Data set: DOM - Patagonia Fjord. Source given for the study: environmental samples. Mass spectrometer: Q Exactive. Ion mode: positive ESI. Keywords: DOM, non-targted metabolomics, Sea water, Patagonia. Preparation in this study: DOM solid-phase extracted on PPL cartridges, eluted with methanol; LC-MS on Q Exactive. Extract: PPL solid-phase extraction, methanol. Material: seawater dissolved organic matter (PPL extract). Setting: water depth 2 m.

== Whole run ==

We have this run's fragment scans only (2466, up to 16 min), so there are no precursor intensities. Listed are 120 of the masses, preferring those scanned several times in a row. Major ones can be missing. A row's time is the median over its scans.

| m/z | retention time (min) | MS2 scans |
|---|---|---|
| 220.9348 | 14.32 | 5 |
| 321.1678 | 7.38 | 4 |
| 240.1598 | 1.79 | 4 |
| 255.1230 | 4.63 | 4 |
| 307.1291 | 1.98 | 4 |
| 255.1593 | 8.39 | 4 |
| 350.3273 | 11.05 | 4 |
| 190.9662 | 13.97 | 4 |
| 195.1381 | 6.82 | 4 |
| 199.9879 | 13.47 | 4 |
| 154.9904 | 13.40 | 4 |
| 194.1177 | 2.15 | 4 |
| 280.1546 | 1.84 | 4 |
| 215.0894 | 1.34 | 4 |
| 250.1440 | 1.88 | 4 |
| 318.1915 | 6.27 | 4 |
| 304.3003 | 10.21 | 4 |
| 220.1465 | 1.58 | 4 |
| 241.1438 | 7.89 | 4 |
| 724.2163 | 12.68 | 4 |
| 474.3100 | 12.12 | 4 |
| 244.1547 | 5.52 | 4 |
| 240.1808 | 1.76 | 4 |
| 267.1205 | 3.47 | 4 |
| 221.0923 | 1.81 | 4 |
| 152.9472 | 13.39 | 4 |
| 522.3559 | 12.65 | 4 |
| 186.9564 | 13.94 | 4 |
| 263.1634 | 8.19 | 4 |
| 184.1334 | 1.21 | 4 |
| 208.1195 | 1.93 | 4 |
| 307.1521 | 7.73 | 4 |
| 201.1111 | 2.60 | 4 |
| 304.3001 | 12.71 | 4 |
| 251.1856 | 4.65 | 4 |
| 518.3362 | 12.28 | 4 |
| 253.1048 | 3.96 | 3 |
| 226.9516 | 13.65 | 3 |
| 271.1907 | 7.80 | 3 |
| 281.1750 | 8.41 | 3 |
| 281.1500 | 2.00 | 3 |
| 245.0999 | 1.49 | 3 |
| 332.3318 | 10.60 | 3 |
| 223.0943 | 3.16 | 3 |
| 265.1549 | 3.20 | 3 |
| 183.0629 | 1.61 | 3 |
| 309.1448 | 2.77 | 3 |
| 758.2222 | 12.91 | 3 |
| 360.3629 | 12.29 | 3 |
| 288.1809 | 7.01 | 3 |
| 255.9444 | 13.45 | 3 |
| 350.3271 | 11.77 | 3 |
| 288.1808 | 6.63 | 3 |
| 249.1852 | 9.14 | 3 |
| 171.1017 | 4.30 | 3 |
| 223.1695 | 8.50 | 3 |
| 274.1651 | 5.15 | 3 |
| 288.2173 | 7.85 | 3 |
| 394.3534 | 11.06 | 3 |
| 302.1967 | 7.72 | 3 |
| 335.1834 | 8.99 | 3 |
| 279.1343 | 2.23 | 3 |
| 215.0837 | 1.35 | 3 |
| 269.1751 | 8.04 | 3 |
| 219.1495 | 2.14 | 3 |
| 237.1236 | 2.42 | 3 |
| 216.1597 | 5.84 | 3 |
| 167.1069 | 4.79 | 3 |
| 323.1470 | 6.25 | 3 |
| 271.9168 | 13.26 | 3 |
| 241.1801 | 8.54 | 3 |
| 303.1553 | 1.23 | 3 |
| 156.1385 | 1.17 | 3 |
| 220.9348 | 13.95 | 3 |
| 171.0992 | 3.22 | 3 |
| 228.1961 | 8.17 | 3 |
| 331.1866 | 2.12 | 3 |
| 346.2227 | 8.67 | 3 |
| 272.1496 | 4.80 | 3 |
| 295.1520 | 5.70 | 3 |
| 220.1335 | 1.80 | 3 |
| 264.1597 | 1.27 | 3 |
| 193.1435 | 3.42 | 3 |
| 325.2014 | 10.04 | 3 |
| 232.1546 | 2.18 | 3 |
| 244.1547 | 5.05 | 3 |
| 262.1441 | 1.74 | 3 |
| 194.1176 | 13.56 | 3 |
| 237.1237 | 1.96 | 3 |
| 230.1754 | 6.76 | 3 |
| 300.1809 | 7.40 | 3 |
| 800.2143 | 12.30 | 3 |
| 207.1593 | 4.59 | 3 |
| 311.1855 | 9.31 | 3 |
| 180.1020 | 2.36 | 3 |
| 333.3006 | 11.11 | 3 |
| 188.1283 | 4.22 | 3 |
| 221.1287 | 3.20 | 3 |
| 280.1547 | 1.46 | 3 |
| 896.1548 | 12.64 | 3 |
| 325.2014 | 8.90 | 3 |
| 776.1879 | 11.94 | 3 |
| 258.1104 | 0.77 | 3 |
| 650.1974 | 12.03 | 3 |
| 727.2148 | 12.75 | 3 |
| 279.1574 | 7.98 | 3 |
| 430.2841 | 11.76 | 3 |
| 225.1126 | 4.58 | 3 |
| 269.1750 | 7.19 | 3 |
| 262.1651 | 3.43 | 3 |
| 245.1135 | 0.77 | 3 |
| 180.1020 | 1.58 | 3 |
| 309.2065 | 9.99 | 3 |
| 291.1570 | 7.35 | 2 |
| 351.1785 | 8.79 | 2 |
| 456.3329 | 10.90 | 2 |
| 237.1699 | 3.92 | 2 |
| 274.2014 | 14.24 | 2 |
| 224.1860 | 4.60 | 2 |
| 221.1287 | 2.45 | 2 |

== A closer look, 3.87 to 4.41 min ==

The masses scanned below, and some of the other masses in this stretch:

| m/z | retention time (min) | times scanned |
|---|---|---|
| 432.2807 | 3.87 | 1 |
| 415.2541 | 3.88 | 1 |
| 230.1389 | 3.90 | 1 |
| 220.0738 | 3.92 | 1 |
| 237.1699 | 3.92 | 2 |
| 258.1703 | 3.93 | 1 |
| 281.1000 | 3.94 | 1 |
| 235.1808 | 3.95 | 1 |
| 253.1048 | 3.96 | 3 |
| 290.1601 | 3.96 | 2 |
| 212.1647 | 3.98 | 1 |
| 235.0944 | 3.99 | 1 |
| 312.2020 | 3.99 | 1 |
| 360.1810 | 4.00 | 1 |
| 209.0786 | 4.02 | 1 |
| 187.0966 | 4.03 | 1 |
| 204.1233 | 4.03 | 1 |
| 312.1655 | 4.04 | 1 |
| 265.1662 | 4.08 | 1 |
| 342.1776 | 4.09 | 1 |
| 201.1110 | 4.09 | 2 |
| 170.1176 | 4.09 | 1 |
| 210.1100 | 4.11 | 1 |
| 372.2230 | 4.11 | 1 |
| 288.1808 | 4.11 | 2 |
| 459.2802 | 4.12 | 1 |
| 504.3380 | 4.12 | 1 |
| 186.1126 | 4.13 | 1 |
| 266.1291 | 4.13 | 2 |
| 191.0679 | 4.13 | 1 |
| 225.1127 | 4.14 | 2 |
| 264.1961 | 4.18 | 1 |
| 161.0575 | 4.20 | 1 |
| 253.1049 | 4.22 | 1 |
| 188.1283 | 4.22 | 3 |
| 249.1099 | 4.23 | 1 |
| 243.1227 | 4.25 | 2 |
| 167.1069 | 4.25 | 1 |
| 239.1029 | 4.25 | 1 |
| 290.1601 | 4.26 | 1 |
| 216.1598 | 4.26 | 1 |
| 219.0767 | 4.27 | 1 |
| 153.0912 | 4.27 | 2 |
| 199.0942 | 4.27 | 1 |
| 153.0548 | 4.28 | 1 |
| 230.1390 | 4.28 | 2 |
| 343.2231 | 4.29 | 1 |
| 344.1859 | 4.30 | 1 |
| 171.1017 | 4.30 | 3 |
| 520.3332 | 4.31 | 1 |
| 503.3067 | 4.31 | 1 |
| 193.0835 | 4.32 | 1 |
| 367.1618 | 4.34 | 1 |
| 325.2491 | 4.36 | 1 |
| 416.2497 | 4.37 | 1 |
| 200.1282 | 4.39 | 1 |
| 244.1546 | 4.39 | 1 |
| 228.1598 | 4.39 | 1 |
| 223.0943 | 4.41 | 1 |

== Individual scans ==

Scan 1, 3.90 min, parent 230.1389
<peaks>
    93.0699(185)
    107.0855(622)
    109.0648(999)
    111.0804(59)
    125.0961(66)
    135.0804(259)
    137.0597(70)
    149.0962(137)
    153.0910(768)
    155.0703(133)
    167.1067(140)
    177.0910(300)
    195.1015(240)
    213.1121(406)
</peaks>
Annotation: Ion formula C11H20NO4+; adduct and structure open.
Peak assignments:
- m/z 93.0699 C7H9+
- m/z 107.0855 C8H11+
- m/z 109.0648 C7H9O+
- m/z 111.0804 C7H11O+
- m/z 125.0961 C8H13O+
- m/z 135.0804 C9H11O+
- m/z 137.0597 C8H9O2+
- m/z 149.0962 C10H13O+
- m/z 153.0910 C9H13O2+ loss of C2H7NO2
- m/z 155.0703 C8H11O3+ loss of C3H9NO
- m/z 167.1067 C10H15O2+ loss of CH5NO2
- m/z 177.0910 C11H13O2+ loss of 2 H2O + NH3
- m/z 195.1015 C11H15O3+ loss of H2O + NH3
- m/z 213.1121 C11H17O4+ loss of NH3

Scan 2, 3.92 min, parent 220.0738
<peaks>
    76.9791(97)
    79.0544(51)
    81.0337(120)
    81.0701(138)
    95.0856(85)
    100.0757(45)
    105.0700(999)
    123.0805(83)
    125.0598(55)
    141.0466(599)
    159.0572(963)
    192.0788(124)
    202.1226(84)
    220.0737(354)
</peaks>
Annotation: Neutral losses: CO to 192.0788. Low-mass fragments fit 125.0598 C7H9O2+, 105.0700 C8H9+, 95.0856 C7H11+, 81.0701 C6H9+, 81.0337 C5H5O+, 79.0544 C6H7+. Ranked ion formulas (unconfirmed): C8H15NO4P+, score 0.27. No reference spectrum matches.

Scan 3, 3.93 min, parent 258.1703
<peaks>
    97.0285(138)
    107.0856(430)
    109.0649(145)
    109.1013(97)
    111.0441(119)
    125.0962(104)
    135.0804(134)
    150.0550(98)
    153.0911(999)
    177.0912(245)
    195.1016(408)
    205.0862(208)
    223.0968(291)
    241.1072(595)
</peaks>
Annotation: Likely formula C13H20O4 ([M+NH4]+, ion C13H24NO4+).
Peak assignments:
- m/z 97.0285 C5H5O2+
- m/z 107.0856 C8H11+
- m/z 109.0649 C7H9O+
- m/z 109.1013 C8H13+
- m/z 111.0441 C6H7O2+
- m/z 125.0962 C8H13O+
- m/z 135.0804 C9H11O+
- m/z 153.0911 C9H13O2+
- m/z 177.0912 C11H13O2+
- m/z 195.1016 C11H15O3+

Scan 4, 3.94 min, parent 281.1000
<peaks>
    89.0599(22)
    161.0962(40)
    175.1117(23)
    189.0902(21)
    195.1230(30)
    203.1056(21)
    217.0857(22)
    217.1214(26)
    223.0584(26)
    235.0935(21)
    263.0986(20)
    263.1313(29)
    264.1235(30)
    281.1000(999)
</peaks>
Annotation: Ion formula C12H18NaO6+; adduct and structure open. Another ion of the same compound would help confirm this.
Peak assignments:
- m/z 89.0599 C4H9O2+
- m/z 161.0962 C11H13O+
- m/z 189.0902 C12H13O2+
- m/z 223.0584 C9H12NaO5+ loss of C3H6O
- m/z 235.0935 C11H16NaO4+ loss of CH2O2
- m/z 281.1000 C12H18NaO6+ (precursor)

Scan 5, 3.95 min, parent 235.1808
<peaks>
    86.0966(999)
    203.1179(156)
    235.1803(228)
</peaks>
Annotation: Likely formula C14H22N2O ([M+H]+, ion C14H23N2O+).
Peak assignments:
- m/z 86.0966 C5H12N+
- m/z 235.1803 C14H23N2O+ (precursor)

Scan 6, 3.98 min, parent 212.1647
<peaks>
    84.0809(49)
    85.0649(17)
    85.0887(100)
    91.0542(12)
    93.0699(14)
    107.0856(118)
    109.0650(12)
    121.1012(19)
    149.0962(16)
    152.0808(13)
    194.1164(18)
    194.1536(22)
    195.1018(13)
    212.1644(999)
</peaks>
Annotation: Ion formula C12H22NO2+; adduct and structure open.
Peak assignments:
- m/z 84.0809 C5H10N+
- m/z 85.0649 C5H9O+
- m/z 91.0542 C7H7+
- m/z 93.0699 C7H9+
- m/z 107.0856 C8H11+
- m/z 109.0650 C7H9O+
- m/z 149.0962 C10H13O+
- m/z 194.1536 C12H20NO+ loss of H2O
- m/z 212.1644 C12H22NO2+ (precursor)

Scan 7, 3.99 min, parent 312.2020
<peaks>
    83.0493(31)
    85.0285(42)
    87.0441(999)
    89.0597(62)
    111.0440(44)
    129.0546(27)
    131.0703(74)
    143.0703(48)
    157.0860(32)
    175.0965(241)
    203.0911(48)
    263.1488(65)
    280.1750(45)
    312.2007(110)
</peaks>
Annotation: Likely formula C13H26O7 ([M+NH4]+, ion C13H30NO7+). Class: Organooxygen compounds.
Candidates for C13H26O7 [M+NH4]+, with the chance of each:
- COCCOCCOCCOCCOCCOC(C)=O (0.18)
- 2-methoxy-1,4,7,10,13,16-hexaoxacyclooctadecane, COC1COCCOCCOCCOCCOCCO1 (0.07)
- COCCOCCOCCOCCOCCOCC=O (0.03)
- other (0.72)
Peak assignments:
- m/z 85.0285 C4H5O2+
- m/z 87.0441 C4H7O2+
- m/z 89.0597 C4H9O2+
- m/z 111.0440 C6H7O2+
- m/z 131.0703 C6H11O3+
- m/z 143.0703 C7H11O3+
- m/z 263.1488 C12H23O6+
- m/z 280.1750 C12H26NO6+ loss of CH4O
- m/z 312.2007 C13H30NO7+ (precursor)

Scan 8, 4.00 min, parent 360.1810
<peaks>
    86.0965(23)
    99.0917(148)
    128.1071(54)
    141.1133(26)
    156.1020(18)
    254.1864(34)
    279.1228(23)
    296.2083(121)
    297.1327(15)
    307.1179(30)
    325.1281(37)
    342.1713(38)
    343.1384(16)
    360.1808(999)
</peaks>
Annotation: Neutral losses: H2O to 342.1713. Low-mass fragments fit 156.1020 C8H14NO2+, 141.1133 C6H13N4+, 128.1071 C7H14NO+, 99.0917 C5H11N2+, 86.0965 C5H12N+. Formula: undetermined. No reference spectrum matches.

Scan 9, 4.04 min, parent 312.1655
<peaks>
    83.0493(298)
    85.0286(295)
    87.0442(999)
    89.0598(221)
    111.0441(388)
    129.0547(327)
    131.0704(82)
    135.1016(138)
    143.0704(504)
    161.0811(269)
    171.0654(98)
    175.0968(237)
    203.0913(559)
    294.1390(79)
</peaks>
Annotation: Likely formula C12H22O8 ([M+NH4]+, ion C12H26NO8+).
Peak assignments:
- m/z 83.0493 C5H7O+
- m/z 85.0286 C4H5O2+
- m/z 87.0442 C4H7O2+
- m/z 89.0598 C4H9O2+
- m/z 111.0441 C6H7O2+
- m/z 129.0547 C6H9O3+
- m/z 131.0704 C6H11O3+
- m/z 135.1016 C6H15O3+
- m/z 143.0704 C7H11O3+
- m/z 161.0811 C7H13O4+
- m/z 171.0654 C8H11O4+
- m/z 175.0968 C8H15O4+
- m/z 203.0913 C9H15O5+

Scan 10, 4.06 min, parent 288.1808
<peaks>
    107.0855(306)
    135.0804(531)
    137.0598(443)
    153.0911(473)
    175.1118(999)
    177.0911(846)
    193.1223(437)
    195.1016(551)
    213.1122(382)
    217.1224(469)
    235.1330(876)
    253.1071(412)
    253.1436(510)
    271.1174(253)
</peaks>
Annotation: Ion formula C14H26NO5+; adduct and structure open.
Peak assignments:
- m/z 107.0855 C8H11+
- m/z 135.0804 C9H11O+
- m/z 137.0598 C8H9O2+
- m/z 153.0911 C9H13O2+
- m/z 175.1118 C12H15O+
- m/z 177.0911 C11H13O2+
- m/z 193.1223 C12H17O2+
- m/z 195.1016 C11H15O3+
- m/z 213.1122 C11H17O4+ loss of C3H9NO
- m/z 217.1224 C14H17O2+
- m/z 235.1330 C14H19O3+ loss of 2 H2O + NH3
- m/z 253.1436 C14H21O4+ loss of H2O + NH3

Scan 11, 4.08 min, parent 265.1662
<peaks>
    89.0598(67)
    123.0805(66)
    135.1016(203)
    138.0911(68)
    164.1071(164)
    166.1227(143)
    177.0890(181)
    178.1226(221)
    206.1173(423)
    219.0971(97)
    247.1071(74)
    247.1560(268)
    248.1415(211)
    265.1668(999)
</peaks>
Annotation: C13H21N4O2+ fits the precursor's mass; [M+H]+ of C13H20N4O2. Structure not assigned.
Peak assignments:
- m/z 138.0911 C8H12NO+
- m/z 164.1071 C10H14NO+
- m/z 166.1227 C10H16NO+ loss of C3H5N3O
- m/z 177.0890 C9H11N3O+•
- m/z 178.1226 C11H16NO+ loss of C2H5N3O
- m/z 206.1173 C12H16NO2+ loss of CH5N3
- m/z 247.1560 C13H19N4O+ loss of H2O
- m/z 265.1668 C13H21N4O2+ (precursor)

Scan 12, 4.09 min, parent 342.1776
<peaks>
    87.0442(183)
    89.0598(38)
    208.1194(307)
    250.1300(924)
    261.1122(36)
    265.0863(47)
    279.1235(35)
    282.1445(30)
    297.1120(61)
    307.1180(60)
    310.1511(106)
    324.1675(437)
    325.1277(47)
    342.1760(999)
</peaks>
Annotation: Best ion formula, uncertain: C14H24N5O5+.
Peak assignments:
- m/z 87.0442 C4H7O2+
- m/z 89.0598 C4H9O2+
- m/z 208.1194 C9H14N5O+
- m/z 250.1300 C11H16N5O2+ loss of C3H8O3
- m/z 310.1511 C13H20N5O4+ loss of CH4O
- m/z 324.1675 C14H22N5O4+ loss of H2O
- m/z 342.1760 C14H24N5O5+ (precursor)

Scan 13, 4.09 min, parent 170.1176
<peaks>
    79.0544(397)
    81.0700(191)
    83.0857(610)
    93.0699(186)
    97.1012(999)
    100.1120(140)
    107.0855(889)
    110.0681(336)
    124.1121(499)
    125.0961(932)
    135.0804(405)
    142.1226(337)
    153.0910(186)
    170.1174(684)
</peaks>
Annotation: Ion formula C9H16NO2+; adduct and structure open.
Peak assignments:
- m/z 79.0544 C6H7+ loss of C3H9NO2
- m/z 81.0700 C6H9+ loss of C3H7NO2
- m/z 83.0857 C6H11+ loss of C3H5NO2
- m/z 93.0699 C7H9+ loss of C2H7NO2
- m/z 97.1012 C7H13+ loss of C2H3NO2
- m/z 100.1120 C6H14N+ loss of C3H2O2
- m/z 107.0855 C8H11+ loss of CH5NO2
- m/z 124.1121 C8H14N+ loss of CH2O2
- m/z 125.0961 C8H13O+ loss of CH3NO
- m/z 135.0804 C9H11O+ loss of H2O + NH3
- m/z 142.1226 C8H16NO+ loss of CO
- m/z 153.0910 C9H13O2+ loss of NH3
- m/z 170.1174 C9H16NO2+ (precursor)

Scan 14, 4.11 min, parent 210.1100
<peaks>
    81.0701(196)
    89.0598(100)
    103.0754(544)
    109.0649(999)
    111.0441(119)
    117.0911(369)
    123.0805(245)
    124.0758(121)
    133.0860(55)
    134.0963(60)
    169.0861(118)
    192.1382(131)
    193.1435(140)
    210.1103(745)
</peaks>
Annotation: Low-mass fragments fit 133.0860 C6H13O3+, 117.0911 C6H13O2+, 103.0754 C5H11O2+, 89.0598 C4H9O2+, 81.0701 C6H9+. Ranked ion formulas (unconfirmed): C9H17NNaO3+, score 0.11. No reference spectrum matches.

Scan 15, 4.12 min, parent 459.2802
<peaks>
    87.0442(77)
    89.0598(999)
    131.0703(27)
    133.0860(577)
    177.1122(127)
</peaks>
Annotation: Ion formula C20H43O11+; adduct and structure open. Class: Organooxygen compounds.
Peak assignments:
- m/z 87.0442 C4H7O2+
- m/z 89.0598 C4H9O2+
- m/z 133.0860 C6H13O3+
- m/z 177.1122 C8H17O4+

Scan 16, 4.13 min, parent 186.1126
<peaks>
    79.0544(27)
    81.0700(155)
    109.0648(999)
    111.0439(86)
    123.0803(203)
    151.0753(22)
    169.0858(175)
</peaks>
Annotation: Level 3: related to the [M+H]+ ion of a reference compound, NCC1(CC(=O)O)CC2CCCC21, with +O -CH2 (+1.9793 Da). That gives C9H15NO3 ([M+H]+). The formula is firmer than the structure.
Peak assignments:
- m/z 79.0544 C6H7+
- m/z 81.0700 C6H9+
- m/z 109.0648 C7H9O+ loss of C2H7NO2
- m/z 151.0753 C9H11O2+ loss of H2O + NH3
- m/z 169.0858 C9H13O3+ loss of NH3

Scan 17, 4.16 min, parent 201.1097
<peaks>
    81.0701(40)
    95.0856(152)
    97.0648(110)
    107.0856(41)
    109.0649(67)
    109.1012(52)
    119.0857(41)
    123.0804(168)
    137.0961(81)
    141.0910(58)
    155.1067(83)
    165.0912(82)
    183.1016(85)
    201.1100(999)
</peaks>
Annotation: Best ion formula, uncertain: C6H13N6O2+. This spectrum alone may not be enough to confirm it.

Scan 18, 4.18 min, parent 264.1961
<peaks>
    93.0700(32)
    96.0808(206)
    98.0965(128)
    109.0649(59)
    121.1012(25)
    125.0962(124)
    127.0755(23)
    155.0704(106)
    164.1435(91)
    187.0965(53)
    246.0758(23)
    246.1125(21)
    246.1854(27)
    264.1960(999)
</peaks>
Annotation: Ion formula C16H26NO2+; adduct and structure open.
Peak assignments:
- m/z 93.0700 C7H9+
- m/z 96.0808 C6H10N+
- m/z 98.0965 C6H12N+
- m/z 109.0649 C7H9O+
- m/z 125.0962 C8H13O+
- m/z 127.0755 C7H11O2+
- m/z 164.1435 C11H18N+
- m/z 246.1854 C16H24NO+ loss of H2O
- m/z 264.1960 C16H26NO2+ (precursor)

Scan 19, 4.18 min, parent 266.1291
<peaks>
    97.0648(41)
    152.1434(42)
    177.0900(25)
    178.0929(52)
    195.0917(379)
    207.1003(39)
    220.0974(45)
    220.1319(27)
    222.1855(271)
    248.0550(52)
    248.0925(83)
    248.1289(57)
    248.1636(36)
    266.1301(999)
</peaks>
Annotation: Low-mass fragments fit 152.1434 C10H18N+, 97.0648 C6H9O+. Formula: undetermined. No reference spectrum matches.

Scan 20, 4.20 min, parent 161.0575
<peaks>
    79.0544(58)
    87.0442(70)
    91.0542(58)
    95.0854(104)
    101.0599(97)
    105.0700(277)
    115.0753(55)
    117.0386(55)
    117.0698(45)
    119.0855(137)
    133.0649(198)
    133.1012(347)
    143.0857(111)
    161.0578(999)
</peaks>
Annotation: Low-mass fragments fit 105.0700 C8H9+, 91.0542 C7H7+, 87.0442 C4H7O2+, 79.0544 C6H7+. Formula: undetermined. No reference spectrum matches.

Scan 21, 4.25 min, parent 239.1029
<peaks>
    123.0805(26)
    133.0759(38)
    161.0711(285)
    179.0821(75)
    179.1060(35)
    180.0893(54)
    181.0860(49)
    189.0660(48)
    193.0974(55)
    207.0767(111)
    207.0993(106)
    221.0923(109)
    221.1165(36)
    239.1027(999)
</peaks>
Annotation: Likely formula C11H14N2O4 ([M+H]+, ion C11H15N2O4+).
Candidates for C11H14N2O4 [M+H]+, with the chance of each:
- 3-[5-(3-methoxy-3-oxopropyl)pyrazin-2-yl]propanoic acid, COC(=O)CCc1cnc(CCC(=O)O)cn1 (0.17)
- other (0.83)
Peak assignments:
- m/z 133.0759 C8H9N2+
- m/z 161.0711 C9H9N2O+ loss of C2H6O3
- m/z 179.0821 C9H11N2O2+ loss of C2H4O2
- m/z 180.0893 C9H12N2O2+•
- m/z 181.0860 C10H13O3+ loss of CH2N2O
- m/z 189.0660 C10H9N2O2+
- m/z 193.0974 C10H13N2O2+ loss of CH2O2
- m/z 207.0767 C10H11N2O3+ loss of CH4O
- m/z 221.0923 C11H13N2O3+ loss of H2O
- m/z 239.1027 C11H15N2O4+ (precursor)

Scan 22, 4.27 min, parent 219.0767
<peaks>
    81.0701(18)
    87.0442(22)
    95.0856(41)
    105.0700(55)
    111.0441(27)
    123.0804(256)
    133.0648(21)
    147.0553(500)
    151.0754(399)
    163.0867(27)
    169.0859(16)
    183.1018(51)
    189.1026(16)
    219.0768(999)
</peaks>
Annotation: [M+H]+ of C11H10N2O3; a weak lead is O=C(O)CCn1cnc2ccccc2c1=O or something close to it.
Candidates for C11H10N2O3 [M+H]+, with the chance of each:
- O=C(O)CCn1cnc2ccccc2c1=O (0.12)
- other (0.88)
Peak assignments:
- m/z 87.0442 C4H7O2+
- m/z 105.0700 C8H9+
- m/z 111.0441 C6H7O2+
- m/z 133.0648 C9H9O+ loss of C2H2N2O2
- m/z 147.0553 C8H7N2O+ loss of C3H4O2
- m/z 151.0754 C9H11O2+ loss of C2N2O
- m/z 163.0867 C9H11N2O+ loss of C2O2
- m/z 219.0768 C11H11N2O3+ (precursor)

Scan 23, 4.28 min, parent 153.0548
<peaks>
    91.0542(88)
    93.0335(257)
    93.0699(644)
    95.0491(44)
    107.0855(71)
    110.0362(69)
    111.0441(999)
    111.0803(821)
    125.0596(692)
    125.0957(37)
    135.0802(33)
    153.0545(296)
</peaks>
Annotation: Ion formula C8H9O3+; adduct and structure open.
Peak assignments:
- m/z 91.0542 C7H7+ loss of CH2O3
- m/z 93.0335 C6H5O+ loss of C2H4O2
- m/z 95.0491 C6H7O+ loss of C2H2O2
- m/z 111.0441 C6H7O2+ loss of C2H2O
- m/z 125.0596 C7H9O2+ loss of CO
- m/z 153.0545 C8H9O3+ (precursor)

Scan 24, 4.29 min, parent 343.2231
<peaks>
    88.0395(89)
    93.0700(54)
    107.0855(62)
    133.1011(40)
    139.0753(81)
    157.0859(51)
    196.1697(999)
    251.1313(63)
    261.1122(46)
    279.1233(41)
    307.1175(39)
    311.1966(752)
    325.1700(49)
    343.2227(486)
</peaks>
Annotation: Neutral losses: CH4O to 311.1966. Low-mass fragments fit 157.0859 C8H13O3+, 139.0753 C8H11O2+, 107.0855 C8H11+, 93.0700 C7H9+, 88.0395 C3H6NO2+. Ranked ion formulas (unconfirmed): C17H31N2O5+, score 0.42. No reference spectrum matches.

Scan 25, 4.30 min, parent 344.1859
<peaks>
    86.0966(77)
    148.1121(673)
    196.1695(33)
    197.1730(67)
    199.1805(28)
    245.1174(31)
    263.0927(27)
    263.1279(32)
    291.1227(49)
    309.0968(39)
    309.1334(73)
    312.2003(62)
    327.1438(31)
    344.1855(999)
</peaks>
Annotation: Best ion formula, uncertain: C20H26NO4+.
Peak assignments:
- m/z 86.0966 C5H12N+
- m/z 148.1121 C10H14N+
- m/z 196.1695 C12H22NO+
- m/z 245.1174 C15H17O3+ loss of C5H9NO
- m/z 263.1279 C15H19O4+ loss of C5H7N
- m/z 344.1855 C20H26NO4+ (precursor)

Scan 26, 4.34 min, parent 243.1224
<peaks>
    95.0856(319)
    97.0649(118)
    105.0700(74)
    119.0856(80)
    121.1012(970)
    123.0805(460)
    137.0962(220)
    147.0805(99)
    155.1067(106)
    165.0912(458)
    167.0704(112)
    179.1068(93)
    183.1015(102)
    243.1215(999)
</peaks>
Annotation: Likely formula C12H18O5 ([M+H]+, ion C12H19O5+).
Peak assignments:
- m/z 95.0856 C7H11+
- m/z 97.0649 C6H9O+
- m/z 105.0700 C8H9+
- m/z 119.0856 C9H11+
- m/z 137.0962 C9H13O+
- m/z 147.0805 C10H11O+
- m/z 155.1067 C9H15O2+ loss of C3H4O3
- m/z 165.0912 C10H13O2+ loss of C2H6O3
- m/z 167.0704 C9H11O3+ loss of C3H8O2
- m/z 179.1068 C11H15O2+ loss of CH2O2 + H2O
- m/z 183.1015 C10H15O3+ loss of C2H4O2
- m/z 243.1215 C12H19O5+ (precursor)

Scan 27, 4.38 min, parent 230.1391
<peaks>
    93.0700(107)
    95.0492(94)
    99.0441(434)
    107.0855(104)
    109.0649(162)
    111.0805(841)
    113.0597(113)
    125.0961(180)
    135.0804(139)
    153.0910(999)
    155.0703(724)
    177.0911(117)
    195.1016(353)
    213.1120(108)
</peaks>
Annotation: Ion formula C11H20NO4+; adduct and structure open.
Peak assignments:
- m/z 93.0700 C7H9+
- m/z 95.0492 C6H7O+
- m/z 99.0441 C5H7O2+
- m/z 107.0855 C8H11+
- m/z 109.0649 C7H9O+
- m/z 111.0805 C7H11O+
- m/z 113.0597 C6H9O2+
- m/z 125.0961 C8H13O+
- m/z 135.0804 C9H11O+
- m/z 153.0910 C9H13O2+ loss of C2H7NO2
- m/z 155.0703 C8H11O3+ loss of C3H9NO
- m/z 177.0911 C11H13O2+ loss of 2 H2O + NH3
- m/z 195.1016 C11H15O3+ loss of H2O + NH3
- m/z 213.1120 C11H17O4+ loss of NH3

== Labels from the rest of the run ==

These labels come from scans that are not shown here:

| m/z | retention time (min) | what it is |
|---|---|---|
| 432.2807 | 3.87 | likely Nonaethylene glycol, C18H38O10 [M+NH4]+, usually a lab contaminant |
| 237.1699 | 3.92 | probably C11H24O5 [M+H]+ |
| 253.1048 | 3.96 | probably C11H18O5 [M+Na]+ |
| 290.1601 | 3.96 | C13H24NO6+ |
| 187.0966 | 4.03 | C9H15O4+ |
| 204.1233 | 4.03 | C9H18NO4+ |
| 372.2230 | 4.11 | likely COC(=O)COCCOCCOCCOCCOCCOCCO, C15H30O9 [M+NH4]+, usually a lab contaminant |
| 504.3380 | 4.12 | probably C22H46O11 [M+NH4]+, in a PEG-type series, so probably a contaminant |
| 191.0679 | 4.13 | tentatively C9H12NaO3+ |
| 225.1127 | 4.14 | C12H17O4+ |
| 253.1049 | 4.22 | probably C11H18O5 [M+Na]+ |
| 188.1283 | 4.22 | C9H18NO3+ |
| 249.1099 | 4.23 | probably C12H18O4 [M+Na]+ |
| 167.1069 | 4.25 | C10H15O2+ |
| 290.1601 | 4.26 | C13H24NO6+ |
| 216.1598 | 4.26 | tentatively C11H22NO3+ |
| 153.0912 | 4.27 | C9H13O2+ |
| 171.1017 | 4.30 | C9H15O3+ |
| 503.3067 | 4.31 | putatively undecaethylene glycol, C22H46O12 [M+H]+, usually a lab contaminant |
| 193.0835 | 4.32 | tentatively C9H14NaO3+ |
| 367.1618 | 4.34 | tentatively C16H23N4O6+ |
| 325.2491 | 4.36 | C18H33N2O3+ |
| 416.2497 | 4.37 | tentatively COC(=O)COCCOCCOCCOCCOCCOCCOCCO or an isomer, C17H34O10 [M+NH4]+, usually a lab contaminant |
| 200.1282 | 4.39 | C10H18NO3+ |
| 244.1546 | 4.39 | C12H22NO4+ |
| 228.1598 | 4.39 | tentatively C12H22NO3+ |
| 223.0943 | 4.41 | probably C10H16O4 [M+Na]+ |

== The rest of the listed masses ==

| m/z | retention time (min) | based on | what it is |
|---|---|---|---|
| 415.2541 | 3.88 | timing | probably [M+H]+ of the molecule that gives 432.2807 (likely Nonaethylene glycol), usually a lab contaminant |
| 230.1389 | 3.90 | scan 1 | C11H20NO4+ |
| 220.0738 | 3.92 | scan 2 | not assigned |
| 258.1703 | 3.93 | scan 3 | probably C13H20O4 [M+NH4]+ |
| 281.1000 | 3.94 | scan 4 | probably C12H18NaO6+ |
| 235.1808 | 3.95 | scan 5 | probably C14H22N2O [M+H]+ |
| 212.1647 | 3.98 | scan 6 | C12H22NO2+ |
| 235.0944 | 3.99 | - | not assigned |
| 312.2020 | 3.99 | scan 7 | probably C13H26O7 [M+NH4]+ |
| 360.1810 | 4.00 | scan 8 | not assigned |
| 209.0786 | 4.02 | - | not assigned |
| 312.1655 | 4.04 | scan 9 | probably C12H22O8 [M+NH4]+ |
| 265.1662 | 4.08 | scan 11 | probably C13H20N4O2 [M+H]+ |
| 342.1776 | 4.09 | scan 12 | tentatively C14H24N5O5+ |
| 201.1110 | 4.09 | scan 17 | tentatively C6H13N6O2+ |
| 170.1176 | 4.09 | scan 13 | C9H16NO2+ |
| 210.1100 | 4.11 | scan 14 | not assigned |
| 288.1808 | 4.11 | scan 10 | C14H26NO5+ |
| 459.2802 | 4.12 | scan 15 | C20H43O11+, in a PEG-type series, so probably a contaminant |
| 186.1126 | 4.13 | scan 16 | probably C9H15NO3 [M+H]+ |
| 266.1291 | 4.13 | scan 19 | not assigned |
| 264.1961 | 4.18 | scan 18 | C16H26NO2+ |
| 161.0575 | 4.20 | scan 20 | not assigned |
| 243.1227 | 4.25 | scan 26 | probably C12H18O5 [M+H]+ |
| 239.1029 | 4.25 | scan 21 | probably C11H14N2O4 [M+H]+ |
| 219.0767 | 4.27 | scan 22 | tentatively O=C(O)CCn1cnc2ccccc2c1=O or an isomer, C11H10N2O3 [M+H]+ |
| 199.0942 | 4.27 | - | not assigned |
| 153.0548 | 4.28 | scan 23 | C8H9O3+ |
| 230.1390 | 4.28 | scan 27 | C11H20NO4+ |
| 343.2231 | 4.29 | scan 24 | not assigned |
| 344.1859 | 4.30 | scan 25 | tentatively C20H26NO4+ |
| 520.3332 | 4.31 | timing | probably [M+NH4]+ of the molecule that gives 503.3067 (putatively undecaethylene glycol), usually a lab contaminant |

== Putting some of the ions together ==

- At 3.87 min, 2 masses probably come from one molecule, likely Nonaethylene glycol (C18H38O10), usually a lab contaminant: 432.2807 [M+NH4]+ and 415.2541 [M+H]+.
- At 4.31 min, 2 masses probably come from one molecule, putatively undecaethylene glycol (C22H46O12), usually a lab contaminant: 503.3067 [M+H]+ and 520.3332 [M+NH4]+.